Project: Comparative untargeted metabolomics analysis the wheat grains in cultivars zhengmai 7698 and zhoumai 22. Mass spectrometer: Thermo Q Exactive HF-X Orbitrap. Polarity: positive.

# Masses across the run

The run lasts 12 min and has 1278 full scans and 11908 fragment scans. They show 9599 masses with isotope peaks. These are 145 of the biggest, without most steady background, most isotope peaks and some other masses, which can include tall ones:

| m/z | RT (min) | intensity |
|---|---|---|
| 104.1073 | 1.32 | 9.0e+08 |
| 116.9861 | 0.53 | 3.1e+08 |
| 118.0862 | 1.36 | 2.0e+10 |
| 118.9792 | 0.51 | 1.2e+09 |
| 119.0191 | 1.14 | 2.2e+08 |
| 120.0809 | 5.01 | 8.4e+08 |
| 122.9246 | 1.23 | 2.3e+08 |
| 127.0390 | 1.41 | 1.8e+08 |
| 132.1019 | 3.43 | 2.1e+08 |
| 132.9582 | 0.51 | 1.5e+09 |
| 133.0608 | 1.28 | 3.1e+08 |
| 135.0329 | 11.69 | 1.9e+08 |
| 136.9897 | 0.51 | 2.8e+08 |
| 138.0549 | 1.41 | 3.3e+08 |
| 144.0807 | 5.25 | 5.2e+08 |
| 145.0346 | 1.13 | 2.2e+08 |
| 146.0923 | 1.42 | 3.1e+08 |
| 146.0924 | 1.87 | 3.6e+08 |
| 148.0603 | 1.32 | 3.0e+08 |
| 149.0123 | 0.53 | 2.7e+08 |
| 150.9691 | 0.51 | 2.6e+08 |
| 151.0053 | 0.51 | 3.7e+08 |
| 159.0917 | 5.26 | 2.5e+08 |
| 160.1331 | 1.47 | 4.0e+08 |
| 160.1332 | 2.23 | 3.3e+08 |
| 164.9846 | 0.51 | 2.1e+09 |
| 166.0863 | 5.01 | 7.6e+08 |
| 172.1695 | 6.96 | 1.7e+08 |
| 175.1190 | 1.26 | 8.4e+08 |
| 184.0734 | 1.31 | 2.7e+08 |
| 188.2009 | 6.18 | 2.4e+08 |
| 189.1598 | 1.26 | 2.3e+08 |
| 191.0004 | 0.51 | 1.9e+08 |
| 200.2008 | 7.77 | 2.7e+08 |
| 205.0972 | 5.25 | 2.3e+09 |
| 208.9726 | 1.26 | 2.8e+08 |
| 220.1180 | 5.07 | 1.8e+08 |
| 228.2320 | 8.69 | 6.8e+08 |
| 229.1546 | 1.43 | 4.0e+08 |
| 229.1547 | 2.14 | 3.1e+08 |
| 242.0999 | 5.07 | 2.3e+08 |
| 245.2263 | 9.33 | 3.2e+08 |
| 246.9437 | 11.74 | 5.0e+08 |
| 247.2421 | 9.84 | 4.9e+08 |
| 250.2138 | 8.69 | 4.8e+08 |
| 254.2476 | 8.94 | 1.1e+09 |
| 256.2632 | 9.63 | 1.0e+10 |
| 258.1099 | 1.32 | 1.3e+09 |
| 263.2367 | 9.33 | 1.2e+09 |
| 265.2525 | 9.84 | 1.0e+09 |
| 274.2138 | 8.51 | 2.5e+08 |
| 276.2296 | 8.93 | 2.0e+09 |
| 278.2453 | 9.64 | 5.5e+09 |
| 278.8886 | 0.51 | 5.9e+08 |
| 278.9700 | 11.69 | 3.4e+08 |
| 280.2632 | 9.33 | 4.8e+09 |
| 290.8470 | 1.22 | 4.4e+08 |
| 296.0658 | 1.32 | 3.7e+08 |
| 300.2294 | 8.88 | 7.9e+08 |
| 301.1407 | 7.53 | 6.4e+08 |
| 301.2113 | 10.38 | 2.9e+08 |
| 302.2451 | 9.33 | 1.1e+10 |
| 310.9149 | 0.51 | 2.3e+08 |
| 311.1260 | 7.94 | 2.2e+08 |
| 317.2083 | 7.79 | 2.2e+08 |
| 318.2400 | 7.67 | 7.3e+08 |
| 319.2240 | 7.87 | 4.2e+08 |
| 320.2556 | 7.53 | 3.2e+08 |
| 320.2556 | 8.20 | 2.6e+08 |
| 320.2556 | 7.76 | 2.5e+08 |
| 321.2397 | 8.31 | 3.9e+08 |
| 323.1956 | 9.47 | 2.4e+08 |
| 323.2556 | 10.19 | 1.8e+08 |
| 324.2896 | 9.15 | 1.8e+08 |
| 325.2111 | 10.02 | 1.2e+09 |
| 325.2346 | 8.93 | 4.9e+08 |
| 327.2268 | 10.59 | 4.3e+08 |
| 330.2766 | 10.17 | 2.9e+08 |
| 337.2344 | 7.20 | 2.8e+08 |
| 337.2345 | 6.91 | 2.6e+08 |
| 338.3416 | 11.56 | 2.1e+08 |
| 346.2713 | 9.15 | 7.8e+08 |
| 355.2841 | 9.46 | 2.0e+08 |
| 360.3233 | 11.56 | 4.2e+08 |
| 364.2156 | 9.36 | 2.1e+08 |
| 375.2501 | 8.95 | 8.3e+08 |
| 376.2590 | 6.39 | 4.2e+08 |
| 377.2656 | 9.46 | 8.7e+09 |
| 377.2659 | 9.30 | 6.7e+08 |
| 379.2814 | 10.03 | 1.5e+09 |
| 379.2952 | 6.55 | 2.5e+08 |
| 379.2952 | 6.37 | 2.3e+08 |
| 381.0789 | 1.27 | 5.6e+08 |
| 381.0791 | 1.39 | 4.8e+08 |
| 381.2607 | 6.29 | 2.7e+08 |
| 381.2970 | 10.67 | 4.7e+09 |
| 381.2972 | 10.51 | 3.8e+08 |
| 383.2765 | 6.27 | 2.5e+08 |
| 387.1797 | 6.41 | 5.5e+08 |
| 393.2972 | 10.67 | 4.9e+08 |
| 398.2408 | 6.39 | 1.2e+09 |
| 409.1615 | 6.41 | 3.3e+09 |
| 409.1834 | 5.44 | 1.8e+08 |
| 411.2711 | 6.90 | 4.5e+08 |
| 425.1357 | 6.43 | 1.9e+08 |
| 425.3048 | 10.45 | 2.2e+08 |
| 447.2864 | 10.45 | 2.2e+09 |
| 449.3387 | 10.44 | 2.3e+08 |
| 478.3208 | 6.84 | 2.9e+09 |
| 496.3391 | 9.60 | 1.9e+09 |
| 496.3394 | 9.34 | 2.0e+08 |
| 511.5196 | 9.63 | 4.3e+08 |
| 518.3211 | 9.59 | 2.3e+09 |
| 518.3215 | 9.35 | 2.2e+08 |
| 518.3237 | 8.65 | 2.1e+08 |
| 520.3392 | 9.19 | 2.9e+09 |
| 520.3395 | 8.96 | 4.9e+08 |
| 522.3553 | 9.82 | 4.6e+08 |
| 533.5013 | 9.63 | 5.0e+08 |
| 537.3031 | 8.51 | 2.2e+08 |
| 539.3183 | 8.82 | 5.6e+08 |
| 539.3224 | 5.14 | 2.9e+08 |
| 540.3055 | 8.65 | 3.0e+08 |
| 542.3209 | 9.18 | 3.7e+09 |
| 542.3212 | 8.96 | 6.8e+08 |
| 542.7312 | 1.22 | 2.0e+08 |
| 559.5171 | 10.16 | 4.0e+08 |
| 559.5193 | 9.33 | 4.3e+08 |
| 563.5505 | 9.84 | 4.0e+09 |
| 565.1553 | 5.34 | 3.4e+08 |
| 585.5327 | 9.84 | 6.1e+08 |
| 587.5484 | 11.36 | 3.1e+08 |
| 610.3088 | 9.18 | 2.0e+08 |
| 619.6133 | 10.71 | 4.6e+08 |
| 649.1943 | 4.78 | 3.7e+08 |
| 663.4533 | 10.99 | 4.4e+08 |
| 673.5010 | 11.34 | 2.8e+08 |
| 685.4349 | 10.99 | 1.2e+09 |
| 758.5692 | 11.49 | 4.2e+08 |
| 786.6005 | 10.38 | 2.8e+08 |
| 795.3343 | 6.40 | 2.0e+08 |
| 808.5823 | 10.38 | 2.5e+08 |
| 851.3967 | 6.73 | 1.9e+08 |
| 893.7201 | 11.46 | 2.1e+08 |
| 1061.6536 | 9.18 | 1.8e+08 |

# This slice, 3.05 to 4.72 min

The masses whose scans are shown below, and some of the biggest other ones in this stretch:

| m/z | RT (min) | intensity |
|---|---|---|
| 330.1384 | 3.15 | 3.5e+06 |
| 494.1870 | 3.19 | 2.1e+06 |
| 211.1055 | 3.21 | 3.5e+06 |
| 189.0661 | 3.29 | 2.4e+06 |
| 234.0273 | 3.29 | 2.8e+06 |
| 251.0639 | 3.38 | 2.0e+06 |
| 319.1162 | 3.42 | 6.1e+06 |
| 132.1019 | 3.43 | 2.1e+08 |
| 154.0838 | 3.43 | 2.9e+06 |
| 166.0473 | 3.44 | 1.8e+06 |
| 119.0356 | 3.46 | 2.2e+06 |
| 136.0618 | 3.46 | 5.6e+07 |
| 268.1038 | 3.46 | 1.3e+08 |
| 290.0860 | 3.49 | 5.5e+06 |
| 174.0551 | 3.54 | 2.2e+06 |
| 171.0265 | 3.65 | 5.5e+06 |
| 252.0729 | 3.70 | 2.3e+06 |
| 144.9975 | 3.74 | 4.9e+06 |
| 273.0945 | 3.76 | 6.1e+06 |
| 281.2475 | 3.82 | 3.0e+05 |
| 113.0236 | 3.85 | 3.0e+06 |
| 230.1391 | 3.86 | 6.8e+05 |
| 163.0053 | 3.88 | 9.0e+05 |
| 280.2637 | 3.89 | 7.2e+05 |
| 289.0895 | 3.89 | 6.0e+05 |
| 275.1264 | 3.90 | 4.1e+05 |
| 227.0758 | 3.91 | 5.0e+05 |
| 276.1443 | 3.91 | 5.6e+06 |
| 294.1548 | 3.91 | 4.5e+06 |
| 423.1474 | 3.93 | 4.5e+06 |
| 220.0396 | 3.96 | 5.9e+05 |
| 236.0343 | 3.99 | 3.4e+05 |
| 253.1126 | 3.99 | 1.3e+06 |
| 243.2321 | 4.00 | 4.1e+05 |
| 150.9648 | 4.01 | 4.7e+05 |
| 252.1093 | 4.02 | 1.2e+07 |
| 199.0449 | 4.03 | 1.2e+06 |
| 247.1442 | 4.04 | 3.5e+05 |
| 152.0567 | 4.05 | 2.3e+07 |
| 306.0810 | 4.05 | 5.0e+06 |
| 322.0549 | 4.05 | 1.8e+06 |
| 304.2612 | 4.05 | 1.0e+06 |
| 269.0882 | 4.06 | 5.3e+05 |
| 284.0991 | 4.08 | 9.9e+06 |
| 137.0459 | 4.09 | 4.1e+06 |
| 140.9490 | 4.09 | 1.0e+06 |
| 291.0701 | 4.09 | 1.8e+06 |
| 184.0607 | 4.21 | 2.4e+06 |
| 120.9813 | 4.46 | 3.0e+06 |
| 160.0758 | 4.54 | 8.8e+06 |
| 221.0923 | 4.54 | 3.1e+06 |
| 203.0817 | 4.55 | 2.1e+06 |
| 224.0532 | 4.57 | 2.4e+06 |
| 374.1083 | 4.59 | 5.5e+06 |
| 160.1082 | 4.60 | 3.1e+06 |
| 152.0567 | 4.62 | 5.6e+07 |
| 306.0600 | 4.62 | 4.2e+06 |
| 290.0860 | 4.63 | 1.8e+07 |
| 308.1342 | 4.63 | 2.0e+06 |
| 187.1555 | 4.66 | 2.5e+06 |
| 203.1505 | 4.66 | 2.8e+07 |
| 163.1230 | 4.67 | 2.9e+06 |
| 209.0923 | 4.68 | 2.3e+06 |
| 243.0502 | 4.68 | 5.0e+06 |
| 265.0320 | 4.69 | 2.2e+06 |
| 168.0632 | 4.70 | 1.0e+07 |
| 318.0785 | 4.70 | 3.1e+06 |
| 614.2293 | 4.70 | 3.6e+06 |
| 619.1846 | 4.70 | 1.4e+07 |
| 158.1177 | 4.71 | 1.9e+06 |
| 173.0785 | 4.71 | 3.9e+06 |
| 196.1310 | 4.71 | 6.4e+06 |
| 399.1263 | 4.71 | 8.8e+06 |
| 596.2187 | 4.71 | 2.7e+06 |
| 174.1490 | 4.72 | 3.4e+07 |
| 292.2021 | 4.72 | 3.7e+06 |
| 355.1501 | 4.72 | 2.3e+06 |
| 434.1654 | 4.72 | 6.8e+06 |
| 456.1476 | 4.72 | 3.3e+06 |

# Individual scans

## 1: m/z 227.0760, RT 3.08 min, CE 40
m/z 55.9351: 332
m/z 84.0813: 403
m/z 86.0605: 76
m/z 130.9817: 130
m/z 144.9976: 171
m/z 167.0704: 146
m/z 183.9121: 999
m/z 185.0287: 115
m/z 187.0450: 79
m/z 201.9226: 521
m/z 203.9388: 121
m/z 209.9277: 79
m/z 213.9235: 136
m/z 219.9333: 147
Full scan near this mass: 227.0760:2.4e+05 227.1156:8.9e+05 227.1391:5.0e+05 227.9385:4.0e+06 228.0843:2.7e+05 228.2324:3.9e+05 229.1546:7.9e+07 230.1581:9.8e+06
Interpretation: Small ions: 86.0605 C4H8NO+. No formula scored well. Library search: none. The spectrum may be mixed.

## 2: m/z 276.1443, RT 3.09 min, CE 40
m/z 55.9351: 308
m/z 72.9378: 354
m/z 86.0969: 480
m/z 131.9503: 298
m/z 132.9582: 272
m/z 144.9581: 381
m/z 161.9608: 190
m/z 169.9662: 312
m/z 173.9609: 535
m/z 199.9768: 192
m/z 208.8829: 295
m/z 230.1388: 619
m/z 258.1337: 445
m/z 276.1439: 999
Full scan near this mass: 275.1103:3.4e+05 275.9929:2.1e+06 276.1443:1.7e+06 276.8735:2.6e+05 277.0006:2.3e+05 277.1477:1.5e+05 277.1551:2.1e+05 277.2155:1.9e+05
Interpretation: Tentative composition C12H22NO6+. The spectrum may be mixed.

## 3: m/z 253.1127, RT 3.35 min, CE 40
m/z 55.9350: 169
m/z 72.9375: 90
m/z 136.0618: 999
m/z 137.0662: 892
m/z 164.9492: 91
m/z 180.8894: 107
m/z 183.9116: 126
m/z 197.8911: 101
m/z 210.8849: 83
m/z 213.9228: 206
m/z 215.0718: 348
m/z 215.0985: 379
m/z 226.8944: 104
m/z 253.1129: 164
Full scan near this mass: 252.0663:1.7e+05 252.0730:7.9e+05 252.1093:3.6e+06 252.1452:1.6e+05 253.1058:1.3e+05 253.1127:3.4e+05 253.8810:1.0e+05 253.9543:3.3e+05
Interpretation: Ion formula C10H14N5O3+; adduct and structure open. The selected precursor is its M+1 isotope peak.

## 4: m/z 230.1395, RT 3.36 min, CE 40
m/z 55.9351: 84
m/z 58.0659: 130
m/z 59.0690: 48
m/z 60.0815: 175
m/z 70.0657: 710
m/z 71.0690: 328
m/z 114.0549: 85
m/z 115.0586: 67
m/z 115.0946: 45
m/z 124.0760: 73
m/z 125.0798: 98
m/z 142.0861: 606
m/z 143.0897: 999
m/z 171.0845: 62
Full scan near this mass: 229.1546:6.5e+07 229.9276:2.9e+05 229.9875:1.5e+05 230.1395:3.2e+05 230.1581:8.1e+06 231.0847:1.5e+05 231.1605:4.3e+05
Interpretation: Small ions: 124.0760 C7H10NO+, 114.0549 C5H8NO2+, 70.0657 C4H8N+, 60.0815 C3H10N+. Commonly read as 70.0657 (proline immonium), though other structures fit. No formula scored well. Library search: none. The spectrum may be mixed.

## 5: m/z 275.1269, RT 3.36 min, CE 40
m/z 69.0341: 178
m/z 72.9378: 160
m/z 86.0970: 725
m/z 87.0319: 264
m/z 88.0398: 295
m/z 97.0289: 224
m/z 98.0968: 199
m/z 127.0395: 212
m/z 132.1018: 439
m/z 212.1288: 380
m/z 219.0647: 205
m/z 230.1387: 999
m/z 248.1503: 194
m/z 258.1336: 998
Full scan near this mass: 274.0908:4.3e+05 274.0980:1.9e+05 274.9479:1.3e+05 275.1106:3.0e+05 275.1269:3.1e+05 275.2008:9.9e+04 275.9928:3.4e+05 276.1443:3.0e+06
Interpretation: Small ions: 127.0395 C6H7O3+, 98.0968 C6H12N+, 97.0289 C5H5O2+, 88.0398 C3H6NO2+, 86.0970 C5H12N+, 69.0341 C4H5O+. Commonly read as 86.0970 (leucine or isoleucine immonium), though other structures fit. No formula scored well. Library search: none. The spectrum may be mixed.

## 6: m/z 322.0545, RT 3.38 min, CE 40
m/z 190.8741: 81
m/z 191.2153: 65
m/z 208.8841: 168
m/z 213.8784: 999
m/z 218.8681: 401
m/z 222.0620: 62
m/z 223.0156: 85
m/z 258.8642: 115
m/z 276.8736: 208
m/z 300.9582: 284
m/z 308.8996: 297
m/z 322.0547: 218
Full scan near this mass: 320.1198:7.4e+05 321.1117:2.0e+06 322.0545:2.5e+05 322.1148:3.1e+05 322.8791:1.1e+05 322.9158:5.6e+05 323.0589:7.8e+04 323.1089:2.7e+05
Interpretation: Reads as inorganic or metal-containing ion. Confidence 0.65. The spectrum may be mixed.

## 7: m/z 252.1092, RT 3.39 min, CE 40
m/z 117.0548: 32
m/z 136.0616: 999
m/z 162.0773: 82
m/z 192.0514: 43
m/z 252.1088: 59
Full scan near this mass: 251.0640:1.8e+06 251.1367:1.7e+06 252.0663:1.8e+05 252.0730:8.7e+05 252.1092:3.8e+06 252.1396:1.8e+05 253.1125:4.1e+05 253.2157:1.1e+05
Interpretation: [M+H]+ of C10H13N5O3; best candidate, uncertain: Deoxyadenosine, Nc1ncnc2c1ncn2C1CC(O)C(CO)O1. Confidence 0.55.
Candidates for C10H13N5O3 [M+H]+, with the chance of each:
- Deoxyadenosine, Nc1ncnc2c1ncn2C1CC(O)C(CO)O1 0.55
- 5'-deoxyadenosine, CC1OC(n2cnc3c(N)ncnc32)C(O)C1O 0.05
- none of these 0.40
Peak formulas, by exact mass:
- 136.0616 = C5H6N5+
- 162.0773 = C7H8N5+ (C3H6O3 lost)
- 192.0514 = C7H6N5O2+ (C3H8O lost)
- 252.1088 = C10H14N5O3+ precursor

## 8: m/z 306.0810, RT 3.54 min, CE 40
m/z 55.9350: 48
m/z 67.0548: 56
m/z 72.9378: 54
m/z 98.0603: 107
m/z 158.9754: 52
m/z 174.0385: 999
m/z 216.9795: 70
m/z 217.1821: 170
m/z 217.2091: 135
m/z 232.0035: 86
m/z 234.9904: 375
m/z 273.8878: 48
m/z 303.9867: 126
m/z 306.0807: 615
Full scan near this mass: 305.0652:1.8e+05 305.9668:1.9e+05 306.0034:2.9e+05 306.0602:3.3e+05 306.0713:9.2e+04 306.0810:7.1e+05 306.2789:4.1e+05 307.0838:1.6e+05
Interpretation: Ion C10H13N5NaO5+, likely [M+Na]+ of C10H13N5O5; structure open. Confidence 0.94. Class: Purine nucleosides.
Candidates for C10H13N5O5 [M+Na]+, with the chance of each:
- Guanosine, Nc1nc2c(ncn2C2OC(CO)C(O)C2O)c(=O)[nH]1 0.26
- Crotonoside, Nc1nc(O)nc2c1ncn2C1OC(CO)C(O)C1O 0.03
- none of these 0.71
Peak formulas, by exact mass:
- 67.0548 = C5H7+
- 98.0603 = C5H8NO+
- 174.0385 = C5H5N5NaO+
- 306.0807 = C10H13N5NaO5+ precursor

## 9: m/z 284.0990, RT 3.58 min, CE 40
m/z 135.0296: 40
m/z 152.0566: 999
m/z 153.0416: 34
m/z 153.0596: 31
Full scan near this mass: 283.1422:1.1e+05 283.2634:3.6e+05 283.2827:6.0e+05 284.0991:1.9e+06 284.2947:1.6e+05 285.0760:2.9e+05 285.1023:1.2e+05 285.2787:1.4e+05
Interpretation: Appears at about the same time as scan 8, and together they fit one molecule, C10H13N5O5, as [M+Na]+ there and [M+H]+ here. The ion is then C10H14N5O5+.
Candidates for C10H13N5O5 [M+H]+, with the chance of each:
- Guanosine, Nc1nc2c(ncn2C2OC(CO)C(O)C2O)c(=O)[nH]1 0.38
- none of these 0.62
Peak formulas, by exact mass:
- 152.0566 = C5H6N5O+

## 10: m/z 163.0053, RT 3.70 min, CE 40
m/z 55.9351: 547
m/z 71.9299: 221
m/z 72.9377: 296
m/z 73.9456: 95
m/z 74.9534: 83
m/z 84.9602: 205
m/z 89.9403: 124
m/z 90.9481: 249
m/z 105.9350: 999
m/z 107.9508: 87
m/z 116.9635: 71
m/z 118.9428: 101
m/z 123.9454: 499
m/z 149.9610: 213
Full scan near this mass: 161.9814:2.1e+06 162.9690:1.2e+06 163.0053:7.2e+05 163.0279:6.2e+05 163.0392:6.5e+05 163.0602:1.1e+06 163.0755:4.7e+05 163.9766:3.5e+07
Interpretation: Reads as inorganic or metal-containing ion. Confidence 0.80. The spectrum may be mixed.

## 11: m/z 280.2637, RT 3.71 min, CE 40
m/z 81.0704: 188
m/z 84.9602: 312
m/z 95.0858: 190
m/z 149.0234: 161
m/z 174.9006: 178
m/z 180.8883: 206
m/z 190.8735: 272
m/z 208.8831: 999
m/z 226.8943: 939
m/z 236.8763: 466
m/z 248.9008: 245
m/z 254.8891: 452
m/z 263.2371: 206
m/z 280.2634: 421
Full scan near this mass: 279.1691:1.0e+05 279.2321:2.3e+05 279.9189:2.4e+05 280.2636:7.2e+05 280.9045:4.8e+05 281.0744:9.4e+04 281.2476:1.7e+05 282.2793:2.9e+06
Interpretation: Tentative composition C18H34NO+. This spectrum alone may not be enough to confirm it. Some main peaks are unassigned, so the spectrum may be mixed. The spectrum may be mixed.

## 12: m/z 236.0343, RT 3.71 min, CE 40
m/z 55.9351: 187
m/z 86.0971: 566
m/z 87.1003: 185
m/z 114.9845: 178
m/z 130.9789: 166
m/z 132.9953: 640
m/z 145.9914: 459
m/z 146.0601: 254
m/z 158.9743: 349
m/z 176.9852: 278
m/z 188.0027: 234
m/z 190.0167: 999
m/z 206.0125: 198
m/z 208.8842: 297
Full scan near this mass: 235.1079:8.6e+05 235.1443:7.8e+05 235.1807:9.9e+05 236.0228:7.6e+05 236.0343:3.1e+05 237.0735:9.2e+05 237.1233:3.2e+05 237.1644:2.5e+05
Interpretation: Likely iron adduct ion: FeC8H15NO2Na+. Confidence 0.84. The spectrum may be mixed.

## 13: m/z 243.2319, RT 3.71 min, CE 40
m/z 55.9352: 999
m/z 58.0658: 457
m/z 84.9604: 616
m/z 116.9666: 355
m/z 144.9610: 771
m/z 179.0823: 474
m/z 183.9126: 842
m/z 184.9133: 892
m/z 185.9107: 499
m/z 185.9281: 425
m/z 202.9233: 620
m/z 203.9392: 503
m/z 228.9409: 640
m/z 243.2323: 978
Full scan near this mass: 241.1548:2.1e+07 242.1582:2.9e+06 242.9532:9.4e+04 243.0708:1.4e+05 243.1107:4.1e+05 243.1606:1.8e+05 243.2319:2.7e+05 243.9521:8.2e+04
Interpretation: Reads as inorganic or metal-containing ion. Confidence 0.80. The spectrum may be mixed.

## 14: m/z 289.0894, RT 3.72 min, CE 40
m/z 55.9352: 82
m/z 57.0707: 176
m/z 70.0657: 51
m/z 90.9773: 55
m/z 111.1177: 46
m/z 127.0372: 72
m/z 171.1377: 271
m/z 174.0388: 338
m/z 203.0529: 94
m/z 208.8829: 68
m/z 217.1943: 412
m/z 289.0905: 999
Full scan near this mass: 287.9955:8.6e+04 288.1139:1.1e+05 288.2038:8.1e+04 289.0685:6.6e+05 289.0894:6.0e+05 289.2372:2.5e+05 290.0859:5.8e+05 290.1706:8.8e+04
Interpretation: Small ions: 70.0657 C4H8N+. No formula scored well. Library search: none. The spectrum may be mixed.

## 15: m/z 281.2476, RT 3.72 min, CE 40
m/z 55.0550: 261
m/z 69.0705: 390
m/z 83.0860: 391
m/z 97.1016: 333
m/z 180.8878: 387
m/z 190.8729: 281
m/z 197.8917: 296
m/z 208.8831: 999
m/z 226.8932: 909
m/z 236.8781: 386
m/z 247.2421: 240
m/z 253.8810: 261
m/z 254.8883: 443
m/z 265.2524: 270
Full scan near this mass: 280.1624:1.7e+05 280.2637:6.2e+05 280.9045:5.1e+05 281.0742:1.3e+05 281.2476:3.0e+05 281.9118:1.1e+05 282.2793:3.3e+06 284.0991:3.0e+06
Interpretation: Tentative composition C18H33O2+. This spectrum alone may not be enough to confirm it. Some main peaks are unassigned, so the spectrum may be mixed. The spectrum may be mixed.

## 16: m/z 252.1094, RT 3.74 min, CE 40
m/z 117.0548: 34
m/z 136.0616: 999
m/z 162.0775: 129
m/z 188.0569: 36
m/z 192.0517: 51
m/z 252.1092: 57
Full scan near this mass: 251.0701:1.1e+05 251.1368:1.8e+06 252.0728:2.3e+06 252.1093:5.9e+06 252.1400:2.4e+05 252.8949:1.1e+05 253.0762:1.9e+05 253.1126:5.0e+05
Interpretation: Likely Deoxyadenosine, Nc1ncnc2c1ncn2C1CC(O)C(CO)O1 or a close isomer (C10H13N5O3, [M+H]+). Confidence 0.70. Class: Purine nucleosides.
Peak formulas, by exact mass:
- 136.0616 = C5H6N5+
- 162.0775 = C7H8N5+ (C3H6O3 lost)
- 192.0517 = C7H6N5O2+ (C3H8O lost)
- 252.1092 = C10H14N5O3+ precursor

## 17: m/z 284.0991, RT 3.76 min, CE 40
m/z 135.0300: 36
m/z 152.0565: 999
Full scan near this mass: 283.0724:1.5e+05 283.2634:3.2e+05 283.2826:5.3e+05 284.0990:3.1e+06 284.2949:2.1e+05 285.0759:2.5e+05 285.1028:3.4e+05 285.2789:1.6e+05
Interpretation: This mass peaks at the same time as that of scan 8, and together they fit one molecule, C10H13N5O5, as [M+Na]+ there and [M+H]+ here. The ion is then C10H14N5O5+.
Candidates for C10H13N5O5 [M+H]+, with the chance of each:
- Guanosine, Nc1nc2c(ncn2C2OC(CO)C(O)C2O)c(=O)[nH]1 0.38
- none of these 0.62
Peak formulas, by exact mass:
- 152.0565 = C5H6N5O+

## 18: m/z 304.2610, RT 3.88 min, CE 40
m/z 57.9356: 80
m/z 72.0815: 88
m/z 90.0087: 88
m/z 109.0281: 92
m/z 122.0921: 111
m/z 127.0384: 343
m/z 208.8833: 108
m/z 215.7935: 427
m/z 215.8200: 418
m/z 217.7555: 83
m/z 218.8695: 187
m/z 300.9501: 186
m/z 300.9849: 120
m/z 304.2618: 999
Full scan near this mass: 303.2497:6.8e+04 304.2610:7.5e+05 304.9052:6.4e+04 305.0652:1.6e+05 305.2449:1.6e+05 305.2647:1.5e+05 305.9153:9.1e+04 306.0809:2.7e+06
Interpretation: Ion formula C18H35NNaO+; adduct and structure open. This ion alone may not settle the call. Some main peaks are unassigned, so the spectrum may be mixed.

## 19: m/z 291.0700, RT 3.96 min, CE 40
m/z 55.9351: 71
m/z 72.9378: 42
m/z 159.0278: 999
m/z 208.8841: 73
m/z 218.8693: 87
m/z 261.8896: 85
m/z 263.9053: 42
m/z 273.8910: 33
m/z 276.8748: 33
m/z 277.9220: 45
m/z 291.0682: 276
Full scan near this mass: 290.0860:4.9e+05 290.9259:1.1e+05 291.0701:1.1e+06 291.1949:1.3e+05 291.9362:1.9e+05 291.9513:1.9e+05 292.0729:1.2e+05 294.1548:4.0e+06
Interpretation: Likely Inosine, O=c1nc[nH]c2c1ncn2C1OC(CO)C(O)C1O (C10H12N4O5, [M+Na]+). Confidence 0.79. Class: Purine nucleosides.
Candidates for C10H12N4O5 [M+Na]+, with the chance of each:
- Inosine, O=c1nc[nH]c2c1ncn2C1OC(CO)C(O)C1O 0.79
- none of these 0.21
Peak formulas, by exact mass:
- 159.0278 = C5H4N4NaO+
- 291.0682 = C10H12N4NaO5+ precursor

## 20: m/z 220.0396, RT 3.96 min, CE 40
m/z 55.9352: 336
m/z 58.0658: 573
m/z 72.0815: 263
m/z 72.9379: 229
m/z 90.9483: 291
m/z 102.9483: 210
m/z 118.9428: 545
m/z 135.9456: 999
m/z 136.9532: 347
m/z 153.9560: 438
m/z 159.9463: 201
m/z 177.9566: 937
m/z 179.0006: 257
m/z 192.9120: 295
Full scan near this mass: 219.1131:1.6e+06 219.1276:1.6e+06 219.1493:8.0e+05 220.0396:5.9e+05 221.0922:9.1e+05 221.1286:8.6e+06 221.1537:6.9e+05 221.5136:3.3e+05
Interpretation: Reads as inorganic or metal-containing ion. Confidence 0.80. The spectrum may be mixed.

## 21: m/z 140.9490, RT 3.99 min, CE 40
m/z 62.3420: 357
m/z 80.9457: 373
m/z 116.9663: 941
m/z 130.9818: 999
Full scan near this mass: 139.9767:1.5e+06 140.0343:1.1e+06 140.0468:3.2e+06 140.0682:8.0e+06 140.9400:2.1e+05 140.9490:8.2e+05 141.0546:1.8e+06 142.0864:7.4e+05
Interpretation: Reads as inorganic or metal-containing ion. Confidence 0.80. The spectrum may be mixed.

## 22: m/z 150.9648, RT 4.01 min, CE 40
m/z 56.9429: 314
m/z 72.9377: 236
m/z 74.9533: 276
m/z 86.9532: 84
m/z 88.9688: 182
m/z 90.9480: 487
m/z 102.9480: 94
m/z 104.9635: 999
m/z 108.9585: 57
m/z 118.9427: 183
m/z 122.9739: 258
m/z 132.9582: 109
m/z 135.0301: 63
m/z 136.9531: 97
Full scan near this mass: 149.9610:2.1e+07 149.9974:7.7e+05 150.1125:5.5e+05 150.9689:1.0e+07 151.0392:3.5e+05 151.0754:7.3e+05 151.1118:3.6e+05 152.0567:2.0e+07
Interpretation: Reads as inorganic or metal-containing ion. Confidence 0.80. The spectrum may be mixed.

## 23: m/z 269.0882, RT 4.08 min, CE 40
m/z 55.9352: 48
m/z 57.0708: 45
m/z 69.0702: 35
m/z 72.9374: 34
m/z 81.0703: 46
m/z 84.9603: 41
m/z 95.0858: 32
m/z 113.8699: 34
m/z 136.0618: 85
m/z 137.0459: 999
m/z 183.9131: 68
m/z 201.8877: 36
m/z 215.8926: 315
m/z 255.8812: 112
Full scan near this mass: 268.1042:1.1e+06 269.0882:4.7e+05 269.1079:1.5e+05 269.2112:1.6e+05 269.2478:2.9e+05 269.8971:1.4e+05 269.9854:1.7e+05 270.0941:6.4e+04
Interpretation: Appears at about the same time as scan 19, and together they fit one molecule, C10H12N4O5, as [M+Na]+ there and [M+H]+ here. That would make the ion C10H13N4O5+.
Candidates for C10H12N4O5 [M+H]+, with the chance of each:
- Inosine, O=c1nc[nH]c2c1ncn2C1OC(CO)C(O)C1O 0.29
- Allopurinol riboside, OCC1OC(n2ncc3c(O)ncnc32)C(O)C1O 0.14
- 2-(6-hydroxy-9H-purin-2-yl)oxane-3,4,5-triol, Oc1nc(C2OCC(O)C(O)C2O)nc2[nH]cnc12 0.07
- none of these 0.50
Peak formulas, by exact mass:
- 57.0708 = C4H9+
- 81.0703 = C6H9+
- 136.0618 = C4H10NO4+
- 137.0459 = C5H5N4O+

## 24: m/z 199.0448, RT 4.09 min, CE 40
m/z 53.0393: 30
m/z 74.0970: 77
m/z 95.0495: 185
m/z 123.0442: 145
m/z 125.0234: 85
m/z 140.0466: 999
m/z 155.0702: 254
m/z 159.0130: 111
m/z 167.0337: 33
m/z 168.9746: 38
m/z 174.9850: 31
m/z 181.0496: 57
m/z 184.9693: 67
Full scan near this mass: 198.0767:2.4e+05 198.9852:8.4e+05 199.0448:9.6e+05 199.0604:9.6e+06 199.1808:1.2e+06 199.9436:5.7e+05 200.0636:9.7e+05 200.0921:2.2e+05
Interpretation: No formula scored well. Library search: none. The spectrum may be mixed.

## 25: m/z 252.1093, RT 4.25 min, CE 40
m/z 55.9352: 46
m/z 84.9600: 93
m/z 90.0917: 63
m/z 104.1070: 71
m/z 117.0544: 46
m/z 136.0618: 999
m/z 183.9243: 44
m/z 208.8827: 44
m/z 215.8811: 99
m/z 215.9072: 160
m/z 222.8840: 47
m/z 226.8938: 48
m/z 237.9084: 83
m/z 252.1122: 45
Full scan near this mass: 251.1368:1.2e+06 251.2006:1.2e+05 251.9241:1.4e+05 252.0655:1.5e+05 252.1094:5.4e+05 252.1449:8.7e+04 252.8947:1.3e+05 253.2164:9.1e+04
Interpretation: Tentatively cordycepin, Nc1ncnc2c1ncn2C1OC(CO)CC1O or a related isomer (C10H13N5O3, [M+H]+). This scan alone may not settle the call. Confidence 0.55.
Candidates for C10H13N5O3 [M+H]+, with the chance of each:
- cordycepin, Nc1ncnc2c1ncn2C1OC(CO)CC1O 0.18
- 5'-deoxyadenosine, CC1OC(n2cnc3c(N)ncnc32)C(O)C1O 0.05
- none of these 0.77
Peak formulas, by exact mass:
- 117.0544 = C5H9O3+
- 136.0618 = C5H6N5+
- 252.1122 = C10H14N5O3+ precursor

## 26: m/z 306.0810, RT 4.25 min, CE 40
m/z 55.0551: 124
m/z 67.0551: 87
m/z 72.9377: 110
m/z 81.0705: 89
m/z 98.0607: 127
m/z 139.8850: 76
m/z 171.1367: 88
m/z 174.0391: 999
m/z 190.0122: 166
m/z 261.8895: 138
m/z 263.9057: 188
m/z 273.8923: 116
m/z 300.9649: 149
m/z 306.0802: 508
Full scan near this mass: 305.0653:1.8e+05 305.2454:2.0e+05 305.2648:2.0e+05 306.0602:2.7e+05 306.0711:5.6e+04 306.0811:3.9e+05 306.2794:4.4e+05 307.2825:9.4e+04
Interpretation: Likely Guanosine, Nc1nc2c(ncn2C2OC(CO)C(O)C2O)c(=O)[nH]1 or a close isomer (C10H13N5O5, [M+Na]+). This scan alone may not settle the call. Confidence 0.70. The spectrum may be mixed.
Candidates for C10H13N5O5 [M+Na]+, with the chance of each:
- Guanosine, Nc1nc2c(ncn2C2OC(CO)C(O)C2O)c(=O)[nH]1 0.35
- none of these 0.65
Peak formulas, by exact mass:
- 55.0551 = C4H7+
- 67.0551 = C5H7+
- 81.0705 = C6H9+
- 98.0607 = C5H8NO+
- 174.0391 = C5H5N5NaO+
- 190.0122 = C7H5NNaO4+
- 306.0802 = C10H13N5NaO5+ precursor

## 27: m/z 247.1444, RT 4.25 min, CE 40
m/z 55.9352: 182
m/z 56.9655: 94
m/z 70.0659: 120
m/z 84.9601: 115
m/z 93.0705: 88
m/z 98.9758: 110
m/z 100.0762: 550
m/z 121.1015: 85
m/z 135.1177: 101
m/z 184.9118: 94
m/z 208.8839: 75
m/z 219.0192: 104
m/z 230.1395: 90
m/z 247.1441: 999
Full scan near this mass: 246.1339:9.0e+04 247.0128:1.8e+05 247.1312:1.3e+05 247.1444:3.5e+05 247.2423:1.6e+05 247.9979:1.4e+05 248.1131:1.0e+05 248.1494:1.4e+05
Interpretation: Small ions: 135.1177 C10H15+, 121.1015 C9H13+, 100.0762 C5H10NO+, 93.0705 C7H9+, 70.0659 C4H8N+. Commonly read as 70.0659 (proline immonium), though other structures fit. No formula scored well. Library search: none. The spectrum may be mixed.

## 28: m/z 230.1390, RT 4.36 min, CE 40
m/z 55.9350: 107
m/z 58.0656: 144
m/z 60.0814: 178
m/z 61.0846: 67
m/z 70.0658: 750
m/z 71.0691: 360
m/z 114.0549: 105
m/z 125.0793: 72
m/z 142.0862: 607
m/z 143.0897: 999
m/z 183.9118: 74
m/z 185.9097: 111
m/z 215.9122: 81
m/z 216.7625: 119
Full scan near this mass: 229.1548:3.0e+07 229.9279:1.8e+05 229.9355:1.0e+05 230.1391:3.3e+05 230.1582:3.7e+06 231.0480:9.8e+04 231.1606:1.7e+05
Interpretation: Small ions: 114.0549 C5H8NO2+, 70.0658 C4H8N+, 60.0814 C3H10N+, 58.0656 C3H8N+. Commonly read as 70.0658 (proline immonium), though other structures fit. No formula scored well. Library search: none. The spectrum may be mixed.

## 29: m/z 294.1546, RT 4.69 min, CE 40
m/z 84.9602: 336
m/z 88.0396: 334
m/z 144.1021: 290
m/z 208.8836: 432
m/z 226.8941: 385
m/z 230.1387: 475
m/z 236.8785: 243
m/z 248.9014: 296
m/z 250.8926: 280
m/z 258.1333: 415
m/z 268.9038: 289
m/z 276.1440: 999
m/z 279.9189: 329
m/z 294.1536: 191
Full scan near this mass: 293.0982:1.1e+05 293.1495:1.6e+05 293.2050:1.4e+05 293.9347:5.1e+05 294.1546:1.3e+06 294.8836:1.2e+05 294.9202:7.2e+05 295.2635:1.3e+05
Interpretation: Ion C12H24NO7+, likely [M+H]+ of C12H23NO7; structure open. Some main peaks are unassigned, so the spectrum may be mixed.

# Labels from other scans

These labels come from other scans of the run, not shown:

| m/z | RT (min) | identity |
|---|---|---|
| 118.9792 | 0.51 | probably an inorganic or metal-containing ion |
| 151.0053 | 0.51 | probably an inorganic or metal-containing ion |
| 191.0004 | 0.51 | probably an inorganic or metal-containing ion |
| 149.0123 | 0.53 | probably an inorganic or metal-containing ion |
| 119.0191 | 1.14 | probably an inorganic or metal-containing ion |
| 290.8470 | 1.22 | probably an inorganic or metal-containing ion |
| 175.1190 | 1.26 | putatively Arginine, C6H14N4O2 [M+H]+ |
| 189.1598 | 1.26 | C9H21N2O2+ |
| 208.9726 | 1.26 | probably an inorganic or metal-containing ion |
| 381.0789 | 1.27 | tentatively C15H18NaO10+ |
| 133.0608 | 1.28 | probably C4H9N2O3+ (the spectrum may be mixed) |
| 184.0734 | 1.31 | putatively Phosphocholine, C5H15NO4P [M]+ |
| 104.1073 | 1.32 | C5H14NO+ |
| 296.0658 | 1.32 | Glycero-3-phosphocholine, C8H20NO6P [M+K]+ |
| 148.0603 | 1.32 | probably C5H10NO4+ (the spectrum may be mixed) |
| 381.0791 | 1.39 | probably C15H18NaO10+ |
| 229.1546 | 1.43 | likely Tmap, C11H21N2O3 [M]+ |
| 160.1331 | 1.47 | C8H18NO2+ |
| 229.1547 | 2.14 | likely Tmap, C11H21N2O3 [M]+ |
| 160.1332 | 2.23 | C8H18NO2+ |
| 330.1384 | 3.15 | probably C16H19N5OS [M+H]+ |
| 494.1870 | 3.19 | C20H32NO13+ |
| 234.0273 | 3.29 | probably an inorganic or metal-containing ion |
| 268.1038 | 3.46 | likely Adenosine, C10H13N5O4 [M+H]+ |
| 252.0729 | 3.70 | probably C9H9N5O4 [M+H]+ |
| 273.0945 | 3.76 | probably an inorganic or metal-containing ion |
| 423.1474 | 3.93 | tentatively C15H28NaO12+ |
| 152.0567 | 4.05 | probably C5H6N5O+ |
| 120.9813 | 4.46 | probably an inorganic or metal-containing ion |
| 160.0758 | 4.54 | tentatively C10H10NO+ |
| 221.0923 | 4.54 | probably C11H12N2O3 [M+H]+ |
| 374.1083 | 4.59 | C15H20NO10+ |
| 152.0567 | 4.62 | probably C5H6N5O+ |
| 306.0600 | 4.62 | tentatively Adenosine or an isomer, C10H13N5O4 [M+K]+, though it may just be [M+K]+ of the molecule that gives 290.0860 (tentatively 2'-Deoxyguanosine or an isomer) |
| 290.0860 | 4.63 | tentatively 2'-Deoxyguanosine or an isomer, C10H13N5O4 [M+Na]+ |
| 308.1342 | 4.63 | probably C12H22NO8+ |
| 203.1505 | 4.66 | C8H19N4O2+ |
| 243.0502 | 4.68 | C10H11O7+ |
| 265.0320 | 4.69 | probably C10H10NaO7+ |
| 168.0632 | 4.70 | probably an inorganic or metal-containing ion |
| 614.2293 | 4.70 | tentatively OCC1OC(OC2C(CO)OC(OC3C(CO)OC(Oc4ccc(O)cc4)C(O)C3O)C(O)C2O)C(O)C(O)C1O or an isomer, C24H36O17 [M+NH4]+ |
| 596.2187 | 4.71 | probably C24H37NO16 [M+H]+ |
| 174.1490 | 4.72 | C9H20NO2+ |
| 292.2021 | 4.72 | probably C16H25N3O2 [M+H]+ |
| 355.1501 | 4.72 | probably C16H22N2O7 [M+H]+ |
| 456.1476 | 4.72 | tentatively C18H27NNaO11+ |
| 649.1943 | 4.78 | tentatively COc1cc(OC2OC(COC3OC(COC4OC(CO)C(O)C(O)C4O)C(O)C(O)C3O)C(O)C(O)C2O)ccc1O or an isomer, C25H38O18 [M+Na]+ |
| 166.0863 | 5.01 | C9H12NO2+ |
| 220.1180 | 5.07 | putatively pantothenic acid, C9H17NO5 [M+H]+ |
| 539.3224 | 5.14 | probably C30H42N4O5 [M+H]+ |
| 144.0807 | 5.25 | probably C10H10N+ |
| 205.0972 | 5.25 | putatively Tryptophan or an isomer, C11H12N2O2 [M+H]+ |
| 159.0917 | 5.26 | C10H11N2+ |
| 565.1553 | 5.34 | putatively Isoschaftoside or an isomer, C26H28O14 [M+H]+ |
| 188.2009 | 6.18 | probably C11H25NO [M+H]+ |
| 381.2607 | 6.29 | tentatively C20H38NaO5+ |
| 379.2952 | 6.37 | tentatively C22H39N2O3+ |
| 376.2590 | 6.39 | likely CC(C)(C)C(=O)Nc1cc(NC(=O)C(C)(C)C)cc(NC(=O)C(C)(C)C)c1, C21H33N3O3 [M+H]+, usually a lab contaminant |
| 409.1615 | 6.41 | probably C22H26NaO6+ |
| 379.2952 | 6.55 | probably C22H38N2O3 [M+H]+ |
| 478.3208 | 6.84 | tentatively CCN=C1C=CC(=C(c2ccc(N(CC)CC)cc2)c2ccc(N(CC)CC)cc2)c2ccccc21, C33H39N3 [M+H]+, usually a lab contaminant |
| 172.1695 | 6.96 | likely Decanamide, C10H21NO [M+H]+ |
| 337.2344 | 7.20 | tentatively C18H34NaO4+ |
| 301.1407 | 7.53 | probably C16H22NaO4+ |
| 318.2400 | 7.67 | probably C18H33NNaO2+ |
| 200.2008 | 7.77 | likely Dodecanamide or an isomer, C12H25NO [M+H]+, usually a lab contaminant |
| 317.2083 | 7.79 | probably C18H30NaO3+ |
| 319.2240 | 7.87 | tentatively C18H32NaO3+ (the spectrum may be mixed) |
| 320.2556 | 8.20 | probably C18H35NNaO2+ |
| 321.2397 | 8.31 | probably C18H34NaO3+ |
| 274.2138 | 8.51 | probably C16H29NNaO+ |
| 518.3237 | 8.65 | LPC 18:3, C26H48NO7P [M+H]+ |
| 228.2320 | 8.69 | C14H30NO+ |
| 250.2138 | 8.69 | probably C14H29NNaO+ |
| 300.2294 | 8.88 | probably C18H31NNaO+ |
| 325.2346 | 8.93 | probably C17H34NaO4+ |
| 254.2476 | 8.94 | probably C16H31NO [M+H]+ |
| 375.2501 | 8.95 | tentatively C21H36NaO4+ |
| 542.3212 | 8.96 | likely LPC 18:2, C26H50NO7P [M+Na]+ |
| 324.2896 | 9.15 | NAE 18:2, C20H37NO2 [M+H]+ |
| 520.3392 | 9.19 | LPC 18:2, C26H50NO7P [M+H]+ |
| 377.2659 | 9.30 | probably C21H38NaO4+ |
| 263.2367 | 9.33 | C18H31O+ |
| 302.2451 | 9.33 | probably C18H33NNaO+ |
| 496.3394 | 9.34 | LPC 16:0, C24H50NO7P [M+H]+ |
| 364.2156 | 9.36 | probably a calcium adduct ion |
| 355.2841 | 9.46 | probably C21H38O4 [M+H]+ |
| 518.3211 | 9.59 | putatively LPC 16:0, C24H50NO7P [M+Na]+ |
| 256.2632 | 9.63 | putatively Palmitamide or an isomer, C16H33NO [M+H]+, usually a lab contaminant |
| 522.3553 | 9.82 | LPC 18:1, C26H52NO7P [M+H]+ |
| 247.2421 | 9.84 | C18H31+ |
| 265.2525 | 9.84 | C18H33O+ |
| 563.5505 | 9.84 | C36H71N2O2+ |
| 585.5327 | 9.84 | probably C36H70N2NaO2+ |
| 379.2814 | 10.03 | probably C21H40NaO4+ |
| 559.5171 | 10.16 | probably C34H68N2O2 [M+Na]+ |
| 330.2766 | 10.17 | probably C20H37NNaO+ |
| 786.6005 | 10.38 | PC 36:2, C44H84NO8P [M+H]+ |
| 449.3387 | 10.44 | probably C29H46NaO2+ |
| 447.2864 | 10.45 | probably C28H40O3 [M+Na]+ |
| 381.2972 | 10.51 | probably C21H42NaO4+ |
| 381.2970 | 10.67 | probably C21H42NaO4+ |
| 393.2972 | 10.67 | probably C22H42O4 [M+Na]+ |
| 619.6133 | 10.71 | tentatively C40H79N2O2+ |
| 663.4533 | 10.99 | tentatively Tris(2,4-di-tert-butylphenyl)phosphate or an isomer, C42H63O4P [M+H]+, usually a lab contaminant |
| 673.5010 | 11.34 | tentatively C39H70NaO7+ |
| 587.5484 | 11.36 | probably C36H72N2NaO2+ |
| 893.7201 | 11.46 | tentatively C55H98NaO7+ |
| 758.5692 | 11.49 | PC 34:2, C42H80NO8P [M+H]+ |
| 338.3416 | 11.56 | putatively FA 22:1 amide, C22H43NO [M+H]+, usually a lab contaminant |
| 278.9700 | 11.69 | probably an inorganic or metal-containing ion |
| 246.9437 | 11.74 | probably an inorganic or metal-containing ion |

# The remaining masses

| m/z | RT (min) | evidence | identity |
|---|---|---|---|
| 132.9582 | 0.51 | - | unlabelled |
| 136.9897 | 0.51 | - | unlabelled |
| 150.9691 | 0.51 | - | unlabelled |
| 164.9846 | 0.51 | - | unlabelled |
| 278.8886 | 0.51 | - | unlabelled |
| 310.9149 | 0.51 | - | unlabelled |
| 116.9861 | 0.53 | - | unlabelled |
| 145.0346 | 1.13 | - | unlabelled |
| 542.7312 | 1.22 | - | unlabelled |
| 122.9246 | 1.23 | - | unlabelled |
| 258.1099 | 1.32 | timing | probably [M+H]+ of the molecule that gives 296.0658 (Glycero-3-phosphocholine) |
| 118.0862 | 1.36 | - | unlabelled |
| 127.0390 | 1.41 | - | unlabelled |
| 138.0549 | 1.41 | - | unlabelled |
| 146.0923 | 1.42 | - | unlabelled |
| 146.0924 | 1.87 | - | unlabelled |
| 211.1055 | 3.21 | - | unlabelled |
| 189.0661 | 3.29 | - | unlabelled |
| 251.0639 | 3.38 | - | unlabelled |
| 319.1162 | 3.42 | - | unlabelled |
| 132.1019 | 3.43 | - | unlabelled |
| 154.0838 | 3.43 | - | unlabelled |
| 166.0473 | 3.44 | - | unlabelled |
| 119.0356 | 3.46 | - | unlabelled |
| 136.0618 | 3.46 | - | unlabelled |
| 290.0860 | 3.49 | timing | probably [M+Na]+ of the molecule that gives 268.1038 (likely Adenosine) |
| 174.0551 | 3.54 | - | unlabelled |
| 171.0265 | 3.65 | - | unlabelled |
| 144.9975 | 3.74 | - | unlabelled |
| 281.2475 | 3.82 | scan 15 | tentatively C18H33O2+ (the spectrum may be mixed) |
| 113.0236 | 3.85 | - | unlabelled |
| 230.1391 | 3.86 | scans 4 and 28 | unlabelled |
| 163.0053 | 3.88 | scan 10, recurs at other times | probably an inorganic or metal-containing ion (perhaps background, or a peak's tail) |
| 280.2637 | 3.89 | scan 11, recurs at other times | tentatively C18H34NO+ (the spectrum may be mixed) (perhaps background, or a peak's tail) |
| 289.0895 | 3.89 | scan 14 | unlabelled |
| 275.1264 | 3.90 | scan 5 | unlabelled |
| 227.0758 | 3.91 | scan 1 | unlabelled |
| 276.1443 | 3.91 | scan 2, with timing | probably [M+H-H2O]+ of the molecule that gives 294.1548 (C12H23NO7) |
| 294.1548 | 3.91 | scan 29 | probably C12H23NO7 [M+H]+ (the spectrum may be mixed) |
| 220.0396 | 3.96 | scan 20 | probably an inorganic or metal-containing ion |
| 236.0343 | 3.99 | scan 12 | probably an iron adduct ion |
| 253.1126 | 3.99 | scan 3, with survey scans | probably an isotope peak of 252.1093 |
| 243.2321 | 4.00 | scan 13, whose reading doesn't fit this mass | unlabelled |
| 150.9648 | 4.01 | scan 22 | probably an inorganic or metal-containing ion |
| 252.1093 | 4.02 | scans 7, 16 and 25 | likely Deoxyadenosine or an isomer, C10H13N5O3 [M+H]+ |
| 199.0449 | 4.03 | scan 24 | unlabelled |
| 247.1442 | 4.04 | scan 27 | unlabelled |
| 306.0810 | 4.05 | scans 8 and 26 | likely Guanosine or an isomer, C10H13N5O5 [M+Na]+ (the spectrum may be mixed) |
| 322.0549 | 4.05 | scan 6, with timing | probably [M+K]+ of the molecule that gives 306.0810 (likely Guanosine or an isomer) |
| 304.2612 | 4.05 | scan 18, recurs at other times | probably C18H35NNaO+ (the spectrum may be mixed) (perhaps background, or a peak's tail) |
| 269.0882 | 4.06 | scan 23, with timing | probably [M+H]+ of the molecule that gives 291.0701 (likely Inosine) |
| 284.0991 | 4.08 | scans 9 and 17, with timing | probably [M+H]+ of the molecule that gives 306.0810 (likely Guanosine or an isomer) |
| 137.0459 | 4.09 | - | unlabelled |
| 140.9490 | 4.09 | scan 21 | probably an inorganic or metal-containing ion |
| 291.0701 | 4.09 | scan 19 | likely Inosine, C10H12N4O5 [M+Na]+ |
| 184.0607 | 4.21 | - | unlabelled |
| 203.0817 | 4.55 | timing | probably [M+H-H2O]+ of the molecule that gives 221.0923 (C11H12N2O3) |
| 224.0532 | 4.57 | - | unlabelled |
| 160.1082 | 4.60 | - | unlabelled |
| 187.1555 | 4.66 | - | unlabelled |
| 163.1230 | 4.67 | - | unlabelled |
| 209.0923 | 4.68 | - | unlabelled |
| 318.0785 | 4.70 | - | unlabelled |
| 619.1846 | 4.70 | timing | probably [M+Na]+ of the molecule that gives 614.2293 (C24H36O17) |
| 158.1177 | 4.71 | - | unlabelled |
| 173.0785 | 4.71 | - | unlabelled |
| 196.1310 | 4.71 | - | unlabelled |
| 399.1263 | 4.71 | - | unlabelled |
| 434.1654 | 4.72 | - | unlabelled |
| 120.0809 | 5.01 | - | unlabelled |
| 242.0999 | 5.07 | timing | probably [M+Na]+ of the molecule that gives 220.1180 (putatively pantothenic acid) |
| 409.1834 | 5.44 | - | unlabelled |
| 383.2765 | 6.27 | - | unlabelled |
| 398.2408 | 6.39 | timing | probably [M+Na]+ of the molecule that gives 376.2590 (C21H33N3O3), usually a lab contaminant |
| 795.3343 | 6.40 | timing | probably [2M+Na]+ of the molecule that gives 409.1615 (C22H26O6) |
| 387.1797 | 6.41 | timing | probably [M+H]+ of the molecule that gives 409.1615 (C22H26O6) |
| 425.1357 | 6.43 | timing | probably [M+K]+ of the molecule that gives 409.1615 (C22H26O6) |
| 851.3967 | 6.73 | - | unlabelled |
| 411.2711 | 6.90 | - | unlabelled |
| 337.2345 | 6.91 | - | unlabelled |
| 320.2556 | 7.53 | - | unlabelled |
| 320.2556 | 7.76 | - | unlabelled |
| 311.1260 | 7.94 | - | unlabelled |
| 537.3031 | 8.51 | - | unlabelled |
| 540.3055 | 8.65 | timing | probably [M+Na]+ of the molecule that gives 518.3237 (LPC 18:3) |
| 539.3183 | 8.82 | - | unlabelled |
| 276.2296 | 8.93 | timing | probably [M+Na]+ of the molecule that gives 254.2476 (C16H31NO) |
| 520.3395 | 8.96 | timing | probably [M+H]+ of the molecule that gives 542.3212 (likely LPC 18:2) |
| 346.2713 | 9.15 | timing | probably [M+Na]+ of the molecule that gives 324.2896 (NAE 18:2) |
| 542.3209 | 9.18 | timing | probably [M+Na]+ of the molecule that gives 520.3392 (LPC 18:2) |
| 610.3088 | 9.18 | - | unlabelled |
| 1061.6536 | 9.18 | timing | probably [2M+Na]+ of the molecule that gives 520.3392 (LPC 18:2) |
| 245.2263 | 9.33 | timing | probably [M+H-H2O]+ of the molecule that gives 263.2367 (C18H30O) |
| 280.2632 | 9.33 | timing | probably [M+H]+ of the molecule that gives 302.2451 (C18H33NO) |
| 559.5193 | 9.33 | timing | probably [2M+H]+ of the molecule that gives 302.2451 (C18H33NO) |
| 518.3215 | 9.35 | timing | probably [M+Na]+ of the molecule that gives 496.3394 (LPC 16:0) |
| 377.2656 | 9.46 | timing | probably [M+Na]+ of the molecule that gives 355.2841 (C21H38O4) |
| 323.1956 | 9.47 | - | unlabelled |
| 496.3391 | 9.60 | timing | probably [M+H]+ of the molecule that gives 518.3211 (putatively LPC 16:0) |
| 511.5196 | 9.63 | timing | probably [2M+H]+ of the molecule that gives 256.2632 (putatively Palmitamide or an isomer), usually a lab contaminant |
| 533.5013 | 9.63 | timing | probably [2M+Na]+ of the molecule that gives 256.2632 (putatively Palmitamide or an isomer), usually a lab contaminant |
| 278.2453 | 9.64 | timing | probably [M+Na]+ of the molecule that gives 256.2632 (putatively Palmitamide or an isomer), usually a lab contaminant |
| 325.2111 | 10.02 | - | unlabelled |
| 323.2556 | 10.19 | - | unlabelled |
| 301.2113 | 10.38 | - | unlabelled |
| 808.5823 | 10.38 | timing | probably [M+Na]+ of the molecule that gives 786.6005 (PC 36:2) |
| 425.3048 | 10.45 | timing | probably [M+H]+ of the molecule that gives 447.2864 (C28H40O3) |
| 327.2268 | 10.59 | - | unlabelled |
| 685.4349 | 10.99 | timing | probably [M+Na]+ of the molecule that gives 663.4533 (tentatively Tris(2,4-di-tert-butylphenyl)phosphate or an isomer), usually a lab contaminant |
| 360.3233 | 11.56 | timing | probably [M+Na]+ of the molecule that gives 338.3416 (putatively FA 22:1 amide), usually a lab contaminant |
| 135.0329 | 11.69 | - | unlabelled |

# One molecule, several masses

- At 1.32 min, 2 masses probably come from one molecule, Glycero-3-phosphocholine (C8H20NO6P): 296.0658 [M+K]+ and 258.1099 [M+H]+.
- At 3.46 min, 2 masses probably come from one molecule, likely Adenosine (C10H13N5O4): 268.1038 [M+H]+ and 290.0860 [M+Na]+.
- At 3.91 min, 2 masses probably come from one molecule, C12H23NO7: 294.1548 [M+H]+ and 276.1443 [M+H-H2O]+.
- At 4.05 min, 3 masses probably come from one molecule, likely Guanosine or an isomer (C10H13N5O5): 306.0810 [M+Na]+, 284.0991 [M+H]+ and 322.0549 [M+K]+.
- At 4.09 min, 2 masses probably come from one molecule, likely Inosine (C10H12N4O5): 291.0701 [M+Na]+ and 269.0882 [M+H]+.
- At 4.54 min, 2 masses probably come from one molecule, C11H12N2O3: 221.0923 [M+H]+ and 203.0817 [M+H-H2O]+.
- At 4.70 min, 2 masses probably come from one molecule, tentatively OCC1OC(OC2C(CO)OC(OC3C(CO)OC(Oc4ccc(O)cc4)C(O)C3O)C(O)C2O)C(O)C(O)C1O or an isomer (C24H36O17): 614.2293 [M+NH4]+ and 619.1846 [M+Na]+.
- At 5.07 min, 2 masses probably come from one molecule, putatively pantothenic acid (C9H17NO5): 220.1180 [M+H]+ and 242.0999 [M+Na]+.
- At 6.39 min, 2 masses probably come from one molecule, likely CC(C)(C)C(=O)Nc1cc(NC(=O)C(C)(C)C)cc(NC(=O)C(C)(C)C)c1 (C21H33N3O3), usually a lab contaminant: 376.2590 [M+H]+ and 398.2408 [M+Na]+.
- At 6.41 min, 4 masses probably come from one molecule, C22H26O6: 409.1615 [M+Na]+, 387.1797 [M+H]+, 425.1357 [M+K]+ and 795.3343 [2M+Na]+.
- At 8.65 min, 2 masses probably come from one molecule, LPC 18:3 (C26H48NO7P): 518.3237 [M+H]+ and 540.3055 [M+Na]+.
- At 8.94 min, 2 masses probably come from one molecule, C16H31NO: 254.2476 [M+H]+ and 276.2296 [M+Na]+.
- At 8.96 min, 2 masses probably come from one molecule, likely LPC 18:2 (C26H50NO7P): 542.3212 [M+Na]+ and 520.3395 [M+H]+.
- At 9.15 min, 2 masses probably come from one molecule, NAE 18:2 (C20H37NO2): 324.2896 [M+H]+ and 346.2713 [M+Na]+.
- At 9.19 min, 3 masses probably come from one molecule, LPC 18:2 (C26H50NO7P): 520.3392 [M+H]+, 542.3209 [M+Na]+ and 1061.6536 [2M+Na]+.
- At 9.33 min, 3 masses probably come from one molecule, C18H33NO: 302.2451 [M+Na]+, 280.2632 [M+H]+ and 559.5193 [2M+H]+.
- At 9.33 min, 2 masses probably come from one molecule, C18H30O: 263.2367 [M+H]+ and 245.2263 [M+H-H2O]+.
- At 9.34 min, 2 masses probably come from one molecule, LPC 16:0 (C24H50NO7P): 496.3394 [M+H]+ and 518.3215 [M+Na]+.
- At 9.46 min, 2 masses probably come from one molecule, C21H38O4: 355.2841 [M+H]+ and 377.2656 [M+Na]+.
- At 9.59 min, 2 masses probably come from one molecule, putatively LPC 16:0 (C24H50NO7P): 518.3211 [M+Na]+ and 496.3391 [M+H]+.
- At 9.63 min, 4 masses probably come from one molecule, putatively Palmitamide or an isomer (C16H33NO), usually a lab contaminant: 256.2632 [M+H]+, 278.2453 [M+Na]+, 511.5196 [2M+H]+ and 533.5013 [2M+Na]+.
- At 10.38 min, 2 masses probably come from one molecule, PC 36:2 (C44H84NO8P): 786.6005 [M+H]+ and 808.5823 [M+Na]+.
- At 10.45 min, 2 masses probably come from one molecule, C28H40O3: 447.2864 [M+Na]+ and 425.3048 [M+H]+.
- At 10.99 min, 2 masses probably come from one molecule, tentatively Tris(2,4-di-tert-butylphenyl)phosphate or an isomer (C42H63O4P), usually a lab contaminant: 663.4533 [M+H]+ and 685.4349 [M+Na]+.
- At 11.56 min, 2 masses probably come from one molecule, putatively FA 22:1 amide (C22H43NO), usually a lab contaminant: 338.3416 [M+H]+ and 360.3233 [M+Na]+.